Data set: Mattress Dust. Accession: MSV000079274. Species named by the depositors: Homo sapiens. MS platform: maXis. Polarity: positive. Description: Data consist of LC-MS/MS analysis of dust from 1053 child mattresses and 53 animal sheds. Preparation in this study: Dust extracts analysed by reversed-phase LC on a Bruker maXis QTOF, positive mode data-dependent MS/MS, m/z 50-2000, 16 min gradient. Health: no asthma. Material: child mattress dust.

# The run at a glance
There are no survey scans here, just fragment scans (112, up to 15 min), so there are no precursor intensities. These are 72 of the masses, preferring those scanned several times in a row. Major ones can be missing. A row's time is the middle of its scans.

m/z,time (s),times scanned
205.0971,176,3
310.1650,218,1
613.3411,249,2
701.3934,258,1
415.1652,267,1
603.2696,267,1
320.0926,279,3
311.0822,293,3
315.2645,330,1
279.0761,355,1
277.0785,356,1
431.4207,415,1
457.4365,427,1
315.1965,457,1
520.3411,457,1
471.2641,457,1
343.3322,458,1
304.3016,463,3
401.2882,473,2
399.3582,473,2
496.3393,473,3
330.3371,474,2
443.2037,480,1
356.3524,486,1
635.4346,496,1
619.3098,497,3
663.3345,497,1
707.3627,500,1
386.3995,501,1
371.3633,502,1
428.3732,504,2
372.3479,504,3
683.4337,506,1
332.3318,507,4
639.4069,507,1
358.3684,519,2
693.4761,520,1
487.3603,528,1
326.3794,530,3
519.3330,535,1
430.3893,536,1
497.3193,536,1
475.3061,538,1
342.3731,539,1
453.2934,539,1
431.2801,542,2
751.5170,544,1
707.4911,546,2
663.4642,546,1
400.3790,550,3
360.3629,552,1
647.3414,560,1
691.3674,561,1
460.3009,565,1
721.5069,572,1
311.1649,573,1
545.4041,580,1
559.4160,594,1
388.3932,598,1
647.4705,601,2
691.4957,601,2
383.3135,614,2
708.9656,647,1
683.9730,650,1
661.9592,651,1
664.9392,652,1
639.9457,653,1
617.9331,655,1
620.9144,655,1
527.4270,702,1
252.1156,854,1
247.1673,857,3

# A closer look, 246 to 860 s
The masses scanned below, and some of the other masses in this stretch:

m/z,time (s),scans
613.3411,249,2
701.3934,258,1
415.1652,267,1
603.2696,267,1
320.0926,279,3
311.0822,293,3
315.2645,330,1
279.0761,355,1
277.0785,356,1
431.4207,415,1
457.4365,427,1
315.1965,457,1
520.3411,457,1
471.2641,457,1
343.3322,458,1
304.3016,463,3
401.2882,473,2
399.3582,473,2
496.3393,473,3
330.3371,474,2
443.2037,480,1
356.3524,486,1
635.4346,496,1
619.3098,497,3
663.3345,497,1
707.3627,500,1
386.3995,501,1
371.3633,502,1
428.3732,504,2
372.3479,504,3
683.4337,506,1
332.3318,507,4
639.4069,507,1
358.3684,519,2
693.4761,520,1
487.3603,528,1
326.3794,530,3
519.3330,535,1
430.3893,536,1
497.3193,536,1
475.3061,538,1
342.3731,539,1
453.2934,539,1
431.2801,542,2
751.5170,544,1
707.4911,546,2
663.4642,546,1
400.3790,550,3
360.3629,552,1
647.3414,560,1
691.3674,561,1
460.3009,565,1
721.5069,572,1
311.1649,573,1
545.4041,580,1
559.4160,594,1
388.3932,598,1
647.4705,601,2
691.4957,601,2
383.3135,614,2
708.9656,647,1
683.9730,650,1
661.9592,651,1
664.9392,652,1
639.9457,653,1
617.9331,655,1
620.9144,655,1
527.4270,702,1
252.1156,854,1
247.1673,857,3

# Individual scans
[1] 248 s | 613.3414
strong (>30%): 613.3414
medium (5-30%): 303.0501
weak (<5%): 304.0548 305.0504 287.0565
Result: The ion is C26H54NaO14+. This ion alone may not settle the call.

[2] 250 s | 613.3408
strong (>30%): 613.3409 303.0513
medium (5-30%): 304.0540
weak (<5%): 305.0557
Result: The ion is C26H54NaO14+. This ion alone may not settle the call.

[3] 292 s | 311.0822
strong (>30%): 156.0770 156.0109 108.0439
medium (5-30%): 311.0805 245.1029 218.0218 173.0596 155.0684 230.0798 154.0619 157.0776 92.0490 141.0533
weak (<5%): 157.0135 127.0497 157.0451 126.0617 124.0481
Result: Likely Sulfadimethoxine, COc1cc(NS(=O)(=O)c2ccc(N)cc2)nc(OC)n1 (C12H14N4O4S, [M+H]+). Likely class: Benzene and substituted derivatives.
Peaks: m/z 92.0490 C6H6N+; m/z 108.0439 C6H6NO+; m/z 154.0619 C6H8N3O2+; m/z 156.0109 C6H6NO2S+; m/z 156.0770 C6H10N3O2+; m/z 245.1029 C12H13N4O2+; m/z 311.0805 C12H15N4O4S+ precursor
Candidates for C12H14N4O4S [M+H]+, with the chance of each: Sulfadimethoxine, COc1cc(NS(=O)(=O)c2ccc(N)cc2)nc(OC)n1: 78%; sulphamoprine, COc1cc(OC)nc(NS(=O)(=O)c2ccc(N)cc2)n1: 9%; Sulfadoxine, COc1ncnc(NS(=O)(=O)c2ccc(N)cc2)c1OC: 5%; not listed: 8%

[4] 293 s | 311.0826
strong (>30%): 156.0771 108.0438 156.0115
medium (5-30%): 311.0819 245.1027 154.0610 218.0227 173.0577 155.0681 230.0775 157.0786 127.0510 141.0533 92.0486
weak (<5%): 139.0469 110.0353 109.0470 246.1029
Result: Likely Sulfadimethoxine, COc1cc(NS(=O)(=O)c2ccc(N)cc2)nc(OC)n1 (C12H14N4O4S, [M+H]+).
Peaks: m/z 92.0486 C6H6N+; m/z 108.0438 C6H6NO+; m/z 110.0353 C4H4N3O+; m/z 127.0510 C5H7N2O2+; m/z 154.0610 C6H8N3O2+; m/z 156.0115 C6H6NO2S+; m/z 156.0771 C6H10N3O2+; m/z 218.0227 C6H8N3O4S+; m/z 245.1027 C12H13N4O2+; m/z 311.0819 C12H15N4O4S+ precursor
Candidates for C12H14N4O4S [M+H]+, with the chance of each: Sulfadimethoxine, COc1cc(NS(=O)(=O)c2ccc(N)cc2)nc(OC)n1: 78%; sulphamoprine, COc1cc(OC)nc(NS(=O)(=O)c2ccc(N)cc2)n1: 9%; Sulfadoxine, COc1ncnc(NS(=O)(=O)c2ccc(N)cc2)c1OC: 5%; not listed: 8%

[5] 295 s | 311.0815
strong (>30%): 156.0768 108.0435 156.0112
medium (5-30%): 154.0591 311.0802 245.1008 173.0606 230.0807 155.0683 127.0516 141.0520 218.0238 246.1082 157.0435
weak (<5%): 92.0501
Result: Likely Sulfadimethoxine, COc1cc(NS(=O)(=O)c2ccc(N)cc2)nc(OC)n1 (C12H14N4O4S, [M+H]+). Likely class: Benzene and substituted derivatives.
Peaks: m/z 92.0501 C6H6N+; m/z 108.0435 C6H6NO+; m/z 127.0516 C5H7N2O2+; m/z 154.0591 C6H8N3O2+; m/z 156.0112 C6H6NO2S+; m/z 156.0768 C6H10N3O2+; m/z 157.0435 C6H9N2OS+; m/z 218.0238 C6H8N3O4S+; m/z 245.1008 C12H13N4O2+; m/z 311.0802 C12H15N4O4S+ precursor
Candidates for C12H14N4O4S [M+H]+, with the chance of each: Sulfadimethoxine, COc1cc(NS(=O)(=O)c2ccc(N)cc2)nc(OC)n1: 78%; sulphamoprine, COc1cc(OC)nc(NS(=O)(=O)c2ccc(N)cc2)n1: 9%; Sulfadoxine, COc1ncnc(NS(=O)(=O)c2ccc(N)cc2)c1OC: 5%; not listed: 8%

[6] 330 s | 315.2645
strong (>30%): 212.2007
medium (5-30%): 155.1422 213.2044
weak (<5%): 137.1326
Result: [M+H]+ of C17H34N2O3; best candidate, uncertain: 2-[3-(decanoylamino)propyl-dimethylazaniumyl]acetate, CCCCCCCCCC(=O)NCCC[N+](C)(C)CC(=O)[O-].
Peaks: m/z 155.1422 C10H19O+; m/z 212.2007 C13H26NO+
Candidates for C17H34N2O3 [M+H]+, with the chance of each: 2-[3-(decanoylamino)propyl-dimethylazaniumyl]acetate, CCCCCCCCCC(=O)NCCC[N+](C)(C)CC(=O)[O-]: 54%; not listed: 46%

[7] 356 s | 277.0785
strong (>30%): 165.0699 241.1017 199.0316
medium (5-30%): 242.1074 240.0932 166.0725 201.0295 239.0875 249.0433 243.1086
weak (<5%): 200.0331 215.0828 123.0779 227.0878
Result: Likely (2-Chlorophenyl)diphenylmethanol, OC(c1ccccc1)(c1ccccc1)c1ccccc1Cl (C19H15ClO, [M+H-H2O]+).
Peaks: m/z 165.0699 C13H9+; m/z 199.0316 C13H8Cl+; m/z 241.1017 C19H13+
Candidates for C19H15ClO [M+H-H2O]+, with the chance of each: (2-Chlorophenyl)diphenylmethanol, OC(c1ccccc1)(c1ccccc1)c1ccccc1Cl: 76%; not listed: 24%

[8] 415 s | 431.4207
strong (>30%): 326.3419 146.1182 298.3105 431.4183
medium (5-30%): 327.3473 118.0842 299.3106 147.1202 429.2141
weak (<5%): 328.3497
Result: Likely CCCCCCCCCCCCCCCCN(CCO)CCCN(CCO)CCO or a close isomer (C25H54N2O3, [M+H]+).
Peaks: m/z 146.1182 C7H16NO2+; m/z 298.3105 C19H40NO+; m/z 326.3419 C21H44NO+; m/z 431.4183 C25H55N2O3+ precursor

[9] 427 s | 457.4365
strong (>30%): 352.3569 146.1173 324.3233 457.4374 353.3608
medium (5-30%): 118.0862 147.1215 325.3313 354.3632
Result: [M+H]+ of C27H56N2O3; a weak lead is CCCCCCCCC=CCCCCCCCCN(CCO)CCCN(CCO)CCO or something close to it.
Peaks: m/z 118.0862 C5H12NO2+; m/z 146.1173 C7H16NO2+; m/z 324.3233 C21H42NO+; m/z 352.3569 C23H46NO+; m/z 457.4374 C27H57N2O3+ precursor

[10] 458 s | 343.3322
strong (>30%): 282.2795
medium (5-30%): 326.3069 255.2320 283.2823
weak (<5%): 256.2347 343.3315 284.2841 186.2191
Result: Ion C20H43N2O2+, likely [M+H]+ of C20H42N2O2; structure open.
Peaks: m/z 255.2320 C16H31O2+; m/z 282.2795 C18H36NO+; m/z 326.3069 C20H40NO2+; m/z 343.3315 C20H43N2O2+ precursor

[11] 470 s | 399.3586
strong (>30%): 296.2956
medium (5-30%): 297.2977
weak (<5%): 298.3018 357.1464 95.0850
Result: Likely pendecamaine, CCCCCCCCCCCCCCCC(=O)NCCC[N+](C)(C)CC(=O)[O-] or a close isomer (C23H46N2O3, [M+H]+). Likely class: Carboxylic acids and derivatives.
Peaks: m/z 296.2956 C19H38NO+

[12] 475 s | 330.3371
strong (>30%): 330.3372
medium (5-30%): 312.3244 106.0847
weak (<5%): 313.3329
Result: Ion C20H44NO2+, likely [M+H]+ of C20H43NO2; structure open.
Peaks: m/z 106.0847 C4H12NO2+; m/z 312.3244 C20H42NO+; m/z 330.3372 C20H44NO2+ precursor

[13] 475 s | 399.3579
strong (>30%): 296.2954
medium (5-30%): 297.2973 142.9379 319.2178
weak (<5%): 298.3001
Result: Likely pendecamaine, CCCCCCCCCCCCCCCC(=O)NCCC[N+](C)(C)CC(=O)[O-] or a close isomer (C23H46N2O3, [M+H]+).
Peaks: m/z 296.2954 C19H38NO+

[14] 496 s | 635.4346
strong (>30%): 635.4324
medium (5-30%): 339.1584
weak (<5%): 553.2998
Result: The ion is C31H64NaO11+. This ion alone may not settle the call.

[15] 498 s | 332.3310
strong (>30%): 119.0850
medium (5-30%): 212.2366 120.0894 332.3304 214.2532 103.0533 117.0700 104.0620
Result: Likely dodecyl-[(4-ethylphenyl)methyl]-dimethylazanium, CCCCCCCCCCCC[N+](C)(C)Cc1ccc(CC)cc1 or a close isomer (C23H42N, [M]+).
Peaks: m/z 103.0533 C8H7+; m/z 117.0700 C9H9+; m/z 119.0850 C9H11+; m/z 212.2366 C14H30N+; m/z 214.2532 C14H32N+; m/z 332.3304 C23H42N+ precursor

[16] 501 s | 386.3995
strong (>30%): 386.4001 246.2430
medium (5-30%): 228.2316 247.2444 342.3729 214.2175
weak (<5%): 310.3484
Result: Likely didecyl-bis(2-hydroxyethyl)azanium, CCCCCCCCCC[N+](CCO)(CCO)CCCCCCCCCC or a close isomer (C24H52NO2, [M]+). Likely class: Organonitrogen compounds.
Peaks: m/z 214.2175 C13H28NO+; m/z 228.2316 C14H30NO+; m/z 246.2430 C14H32NO2+; m/z 310.3484 C21H44N+; m/z 342.3729 C22H48NO+; m/z 386.4001 C24H52NO2+ precursor

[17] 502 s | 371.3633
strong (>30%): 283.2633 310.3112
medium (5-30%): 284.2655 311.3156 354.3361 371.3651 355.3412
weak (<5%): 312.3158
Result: Ion C22H47N2O2+, likely [M+H]+ of C22H46N2O2; structure open.
Peaks: m/z 283.2633 C18H35O2+; m/z 310.3112 C20H40NO+; m/z 354.3361 C22H44NO2+; m/z 371.3651 C22H47N2O2+ precursor

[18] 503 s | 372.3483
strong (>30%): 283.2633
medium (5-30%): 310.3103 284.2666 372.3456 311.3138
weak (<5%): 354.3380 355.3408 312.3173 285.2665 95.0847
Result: Ion C22H46NO3+, likely [M+H]+ of C22H45NO3; structure open.
Peaks: m/z 283.2633 C18H35O2+; m/z 310.3103 C20H40NO+; m/z 354.3380 C22H44NO2+; m/z 372.3456 C22H46NO3+ precursor
Candidates for C22H46NO3 [M]+, with the chance of each: 2-hexadecanoyloxyethyl-(2-hydroxyethyl)-dimethylazanium, CCCCCCCCCCCCCCCC(=O)OCC[N+](C)(C)CCO: 11%; not listed: 89%

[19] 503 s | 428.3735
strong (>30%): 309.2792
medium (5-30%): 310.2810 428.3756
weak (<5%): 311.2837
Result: [M]+ of C25H50NO4; a weak lead is CCCCCCCCC=CCCCCCCCC(=O)OCC[N+](C)(CCO)CCO or something close to it.
Peaks: m/z 309.2792 C20H37O2+; m/z 428.3756 C25H50NO4+ precursor

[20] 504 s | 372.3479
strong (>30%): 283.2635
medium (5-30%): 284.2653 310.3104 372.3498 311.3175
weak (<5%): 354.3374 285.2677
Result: Ion C22H46NO3+, likely [M+H]+ of C22H45NO3; structure open.
Peaks: m/z 283.2635 C18H35O2+; m/z 310.3104 C20H40NO+; m/z 372.3498 C22H46NO3+ precursor
Candidates for C22H46NO3 [M]+, with the chance of each: 2-hexadecanoyloxyethyl-(2-hydroxyethyl)-dimethylazanium, CCCCCCCCCCCCCCCC(=O)OCC[N+](C)(C)CCO: 11%; not listed: 89%

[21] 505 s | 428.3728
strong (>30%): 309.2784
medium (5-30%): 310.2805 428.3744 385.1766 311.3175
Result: The ion is C25H50NO4+. This scan alone may not settle the call.
Peaks: m/z 309.2784 C20H37O2+; m/z 428.3744 C25H50NO4+ precursor
Candidates for C25H50NO4 [M]+, with the chance of each: CCCCCCCCC=CCCCCCCCC(=O)OCC[N+](C)(CCO)CCO: 17%; not listed: 83%

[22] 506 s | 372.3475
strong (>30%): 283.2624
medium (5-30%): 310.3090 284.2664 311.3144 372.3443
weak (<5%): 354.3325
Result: Ion C22H46NO3+, likely [M+H]+ of C22H45NO3; structure open.
Peaks: m/z 283.2624 C18H35O2+; m/z 310.3090 C20H40NO+; m/z 354.3325 C22H44NO2+; m/z 372.3443 C22H46NO3+ precursor
Candidates for C22H46NO3 [M]+, with the chance of each: 2-hexadecanoyloxyethyl-(2-hydroxyethyl)-dimethylazanium, CCCCCCCCCCCCCCCC(=O)OCC[N+](C)(C)CCO: 11%; not listed: 89%

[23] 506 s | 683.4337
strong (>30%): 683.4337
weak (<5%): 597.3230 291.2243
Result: [M+H]+ of C37H62O11; best candidate, uncertain: Dereplicator Identification - 26-deoxylaidlomycin, CCC(=O)OC(C(C)C(=O)O)C(C)C1OC2(CCC(C)(C3CCC(C)(C4OC(C5OC(C)(O)C(C)CC5C)CC4C)O3)O2)CC(O)C1C. This scan alone may not settle the call.
Peaks: m/z 597.3230 C31H49O11+; m/z 683.4337 C37H63O11+ precursor
Candidates for C37H62O11 [M+H]+, with the chance of each: Dereplicator Identification - 26-deoxylaidlomycin, CCC(=O)OC(C(C)C(=O)O)C(C)C1OC2(CCC(C)(C3CCC(C)(C4OC(C5OC(C)(O)C(C)CC5C)CC4C)O3)O2)CC(O)C1C: 60%; CCC(=O)OC(C(C)C(=O)O)C(C)C1OC2(CCC1C)CCC(C)(C1CCC(C)(C3OC(C4OC(O)(CO)C(C)CC4C)CC3C)O1)O2 (in silico): 3%; not listed: 37%

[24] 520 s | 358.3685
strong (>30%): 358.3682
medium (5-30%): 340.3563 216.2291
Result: Ion formula probably C22H48NO2+. This scan alone may not settle the call.
Peaks: m/z 340.3563 C22H46NO+; m/z 358.3682 C22H48NO2+ precursor

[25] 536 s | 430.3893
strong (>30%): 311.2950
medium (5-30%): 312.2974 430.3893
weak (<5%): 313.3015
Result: [M]+ of C25H52NO4; a weak lead is bis(2-hydroxyethyl)-methyl-(2-octadecanoyloxyethyl)azanium, CCCCCCCCCCCCCCCCCC(=O)OCC[N+](C)(CCO)CCO or something close to it.
Peaks: m/z 311.2950 C20H39O2+; m/z 430.3893 C25H52NO4+ precursor

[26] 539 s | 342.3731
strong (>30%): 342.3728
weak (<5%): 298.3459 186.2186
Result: The ion is C22H48NO+. This scan alone may not settle the call.
Peaks: m/z 298.3459 C20H44N+; m/z 342.3728 C22H48NO+ precursor
Candidates for C22H48NO [M]+, with the chance of each: 2-hydroxyethyl-dimethyl-octadecylazanium, CCCCCCCCCCCCCCCCCC[N+](C)(C)CCO: 18%; 1-hydroxyethyl-dimethyl-octadecylazanium, CCCCCCCCCCCCCCCCCC[N+](C)(C)C(C)O: 4%; not listed: 78%

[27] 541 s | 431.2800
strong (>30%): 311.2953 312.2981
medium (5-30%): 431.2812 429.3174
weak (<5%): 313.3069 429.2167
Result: Ion formula probably C26H39O5+. This scan alone may not settle the call.

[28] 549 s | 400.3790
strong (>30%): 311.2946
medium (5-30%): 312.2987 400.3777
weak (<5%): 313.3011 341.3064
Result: [M]+ of C24H50NO3; a weak lead is 2-hydroxyethyl-dimethyl-(2-octadecanoyloxyethyl)azanium, CCCCCCCCCCCCCCCCCC(=O)OCC[N+](C)(C)CCO or something close to it.
Peaks: m/z 311.2946 C20H39O2+; m/z 400.3777 C24H50NO3+ precursor

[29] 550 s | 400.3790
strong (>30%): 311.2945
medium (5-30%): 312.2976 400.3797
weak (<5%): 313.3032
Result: [M]+ of C24H50NO3; a weak lead is 2-hydroxyethyl-dimethyl-(2-octadecanoyloxyethyl)azanium, CCCCCCCCCCCCCCCCCC(=O)OCC[N+](C)(C)CCO or something close to it.
Peaks: m/z 311.2945 C20H39O2+; m/z 400.3797 C24H50NO3+ precursor

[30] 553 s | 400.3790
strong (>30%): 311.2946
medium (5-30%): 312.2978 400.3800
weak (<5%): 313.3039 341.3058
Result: [M]+ of C24H50NO3; a weak lead is 2-hydroxyethyl-dimethyl-(2-octadecanoyloxyethyl)azanium, CCCCCCCCCCCCCCCCCC(=O)OCC[N+](C)(C)CCO or something close to it.
Peaks: m/z 311.2946 C20H39O2+; m/z 400.3800 C24H50NO3+ precursor

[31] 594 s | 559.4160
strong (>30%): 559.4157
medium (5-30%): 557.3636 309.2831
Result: Ion formula probably C29H60NaO8+. This scan alone may not settle the call.

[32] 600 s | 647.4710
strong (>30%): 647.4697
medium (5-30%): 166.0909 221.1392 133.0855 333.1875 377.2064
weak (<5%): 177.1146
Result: Ion C33H68NaO10+, likely [M+Na]+ of C33H68O10; structure open. This scan alone may not settle the call.
Peaks: m/z 133.0855 C6H13O3+; m/z 221.1392 C10H21O5+; m/z 647.4697 C33H68NaO10+ precursor
Candidates for C33H68O10 [M+Na]+, with the chance of each: CCCCCCCCCCCCCCCOCCOCCOCCOCCOCCOCCOCCOCCOCCO: 17%; CCCCCCCCCCCCOCC(C)OCC(C)OCC(C)OCCOCCOCCOCCOCCOCCO: 7%; CCCCCCCCCCCCCOCCOCCOCCOCCOCCOCCOCCOCCOCCOCC: 6%; not listed: 70%

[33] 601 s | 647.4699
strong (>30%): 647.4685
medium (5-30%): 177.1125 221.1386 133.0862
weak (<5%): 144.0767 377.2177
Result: Ion C33H68NaO10+, likely [M+Na]+ of C33H68O10; structure open. This scan alone may not settle the call.
Peaks: m/z 133.0862 C6H13O3+; m/z 177.1125 C8H17O4+; m/z 221.1386 C10H21O5+; m/z 377.2177 C16H34NaO8+; m/z 647.4685 C33H68NaO10+ precursor
Candidates for C33H68O10 [M+Na]+, with the chance of each: CCCCCCCCCCCCCCCOCCOCCOCCOCCOCCOCCOCCOCCOCCO: 17%; CCCCCCCCCCCCOCC(C)OCC(C)OCC(C)OCCOCCOCCOCCOCCOCCO: 7%; CCCCCCCCCCCCCOCCOCCOCCOCCOCCOCCOCCOCCOCCOCC: 6%; not listed: 70%

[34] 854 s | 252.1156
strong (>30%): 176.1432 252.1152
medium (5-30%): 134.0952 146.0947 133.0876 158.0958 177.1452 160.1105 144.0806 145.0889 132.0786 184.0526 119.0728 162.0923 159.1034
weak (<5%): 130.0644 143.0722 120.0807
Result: Formula candidates: C14H19ClNO+, score 0.24.

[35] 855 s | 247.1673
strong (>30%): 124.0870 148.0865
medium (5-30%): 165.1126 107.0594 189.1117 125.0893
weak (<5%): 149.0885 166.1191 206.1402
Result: Ion formula probably C12H19N6+.
Peaks: m/z 107.0594 C6H7N2+; m/z 124.0870 C6H10N3+; m/z 148.0865 C8H10N3+; m/z 165.1126 C8H13N4+; m/z 189.1117 C10H13N4+

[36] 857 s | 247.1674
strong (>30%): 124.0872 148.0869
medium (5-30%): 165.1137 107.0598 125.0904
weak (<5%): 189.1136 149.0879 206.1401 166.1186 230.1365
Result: Ion formula probably C12H19N6+.
Peaks: m/z 107.0598 C6H7N2+; m/z 124.0872 C6H10N3+; m/z 148.0869 C8H10N3+; m/z 165.1137 C8H13N4+

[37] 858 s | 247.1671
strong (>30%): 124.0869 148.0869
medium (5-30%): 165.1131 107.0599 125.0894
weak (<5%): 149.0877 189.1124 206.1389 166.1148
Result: Ion formula probably C12H19N6+.
Peaks: m/z 107.0599 C6H7N2+; m/z 124.0869 C6H10N3+; m/z 148.0869 C8H10N3+; m/z 165.1131 C8H13N4+

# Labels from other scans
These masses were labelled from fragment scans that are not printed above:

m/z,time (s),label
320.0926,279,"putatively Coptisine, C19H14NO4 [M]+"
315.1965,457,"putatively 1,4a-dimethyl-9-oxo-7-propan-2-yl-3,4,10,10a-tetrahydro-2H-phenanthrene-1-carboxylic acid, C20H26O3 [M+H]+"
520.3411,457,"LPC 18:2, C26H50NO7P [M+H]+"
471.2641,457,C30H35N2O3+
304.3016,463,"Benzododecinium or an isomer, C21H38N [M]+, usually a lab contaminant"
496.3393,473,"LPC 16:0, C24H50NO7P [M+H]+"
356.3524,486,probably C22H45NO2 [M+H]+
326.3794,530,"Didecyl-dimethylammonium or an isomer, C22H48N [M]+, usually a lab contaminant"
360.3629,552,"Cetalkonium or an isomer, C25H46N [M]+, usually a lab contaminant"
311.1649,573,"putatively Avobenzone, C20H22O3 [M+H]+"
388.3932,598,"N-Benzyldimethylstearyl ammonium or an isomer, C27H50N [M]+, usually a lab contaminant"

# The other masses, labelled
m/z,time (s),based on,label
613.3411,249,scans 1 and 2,probably C26H54NaO14+
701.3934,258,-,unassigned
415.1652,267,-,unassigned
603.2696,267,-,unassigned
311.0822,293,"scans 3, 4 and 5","likely Sulfadimethoxine, C12H14N4O4S [M+H]+, often an added standard"
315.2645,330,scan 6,"tentatively 2-[3-(decanoylamino)propyl-dimethylazaniumyl]acetate, C17H34N2O3 [M+H]+, usually a lab contaminant"
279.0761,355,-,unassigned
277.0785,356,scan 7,"likely (2-Chlorophenyl)diphenylmethanol, C19H15ClO [M+H-H2O]+"
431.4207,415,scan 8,"likely CCCCCCCCCCCCCCCCN(CCO)CCCN(CCO)CCO or an isomer, C25H54N2O3 [M+H]+"
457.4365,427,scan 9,"tentatively CCCCCCCCC=CCCCCCCCCN(CCO)CCCN(CCO)CCO or an isomer, C27H56N2O3 [M+H]+"
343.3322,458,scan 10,probably C20H42N2O2 [M+H]+
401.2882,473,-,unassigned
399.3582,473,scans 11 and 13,"likely pendecamaine or an isomer, C23H46N2O3 [M+H]+, usually a lab contaminant"
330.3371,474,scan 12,probably C20H43NO2 [M+H]+
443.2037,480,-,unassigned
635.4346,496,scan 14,probably C31H64NaO11+
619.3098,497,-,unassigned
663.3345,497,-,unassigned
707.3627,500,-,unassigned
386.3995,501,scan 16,"likely didecyl-bis(2-hydroxyethyl)azanium or an isomer, C24H52NO2 [M]+, usually a lab contaminant"
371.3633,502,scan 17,probably C22H46N2O2 [M+H]+
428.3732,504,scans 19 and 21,"tentatively CCCCCCCCC=CCCCCCCCC(=O)OCC[N+](C)(CCO)CCO or an isomer, C25H50NO4 [M]+, usually a lab contaminant"
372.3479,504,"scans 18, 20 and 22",probably C22H45NO3 [M+H]+
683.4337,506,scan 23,"tentatively Dereplicator Identification - 26-deoxylaidlomycin, C37H62O11 [M+H]+"
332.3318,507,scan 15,"likely dodecyl-[(4-ethylphenyl)methyl]-dimethylazanium or an isomer, C23H42N [M]+, usually a lab contaminant"
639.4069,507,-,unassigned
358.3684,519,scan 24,tentatively C22H48NO2+
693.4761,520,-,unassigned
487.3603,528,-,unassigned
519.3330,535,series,"probably a PEG-type polymer or detergent, one of a series with steps of C2H4O"
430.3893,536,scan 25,"tentatively bis(2-hydroxyethyl)-methyl-(2-octadecanoyloxyethyl)azanium or an isomer, C25H52NO4 [M]+, usually a lab contaminant"
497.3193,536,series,"probably a PEG-type polymer or detergent, one of a series with steps of C2H4O"
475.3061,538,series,"probably a PEG-type polymer or detergent, one of a series with steps of C2H4O"
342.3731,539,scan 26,probably C22H48NO+
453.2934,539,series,"probably a PEG-type polymer or detergent, one of a series with steps of C2H4O"
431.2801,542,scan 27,"tentatively C26H39O5+, in a PEG-type series, so probably a contaminant"
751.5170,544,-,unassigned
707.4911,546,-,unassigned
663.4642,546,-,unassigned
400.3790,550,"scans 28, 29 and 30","tentatively 2-hydroxyethyl-dimethyl-(2-octadecanoyloxyethyl)azanium or an isomer, C24H50NO3 [M]+, usually a lab contaminant"
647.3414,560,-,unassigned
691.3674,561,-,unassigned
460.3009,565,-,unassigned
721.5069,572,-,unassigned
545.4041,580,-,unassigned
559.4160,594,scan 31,tentatively C29H60NaO8+
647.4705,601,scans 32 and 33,probably C33H68O10 [M+Na]+
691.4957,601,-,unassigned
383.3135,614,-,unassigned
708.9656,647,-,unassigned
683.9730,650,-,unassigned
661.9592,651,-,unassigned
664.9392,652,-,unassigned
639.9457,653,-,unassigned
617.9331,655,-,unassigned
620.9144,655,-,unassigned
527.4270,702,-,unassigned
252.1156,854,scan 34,unassigned
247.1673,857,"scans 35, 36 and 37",tentatively C12H19N6+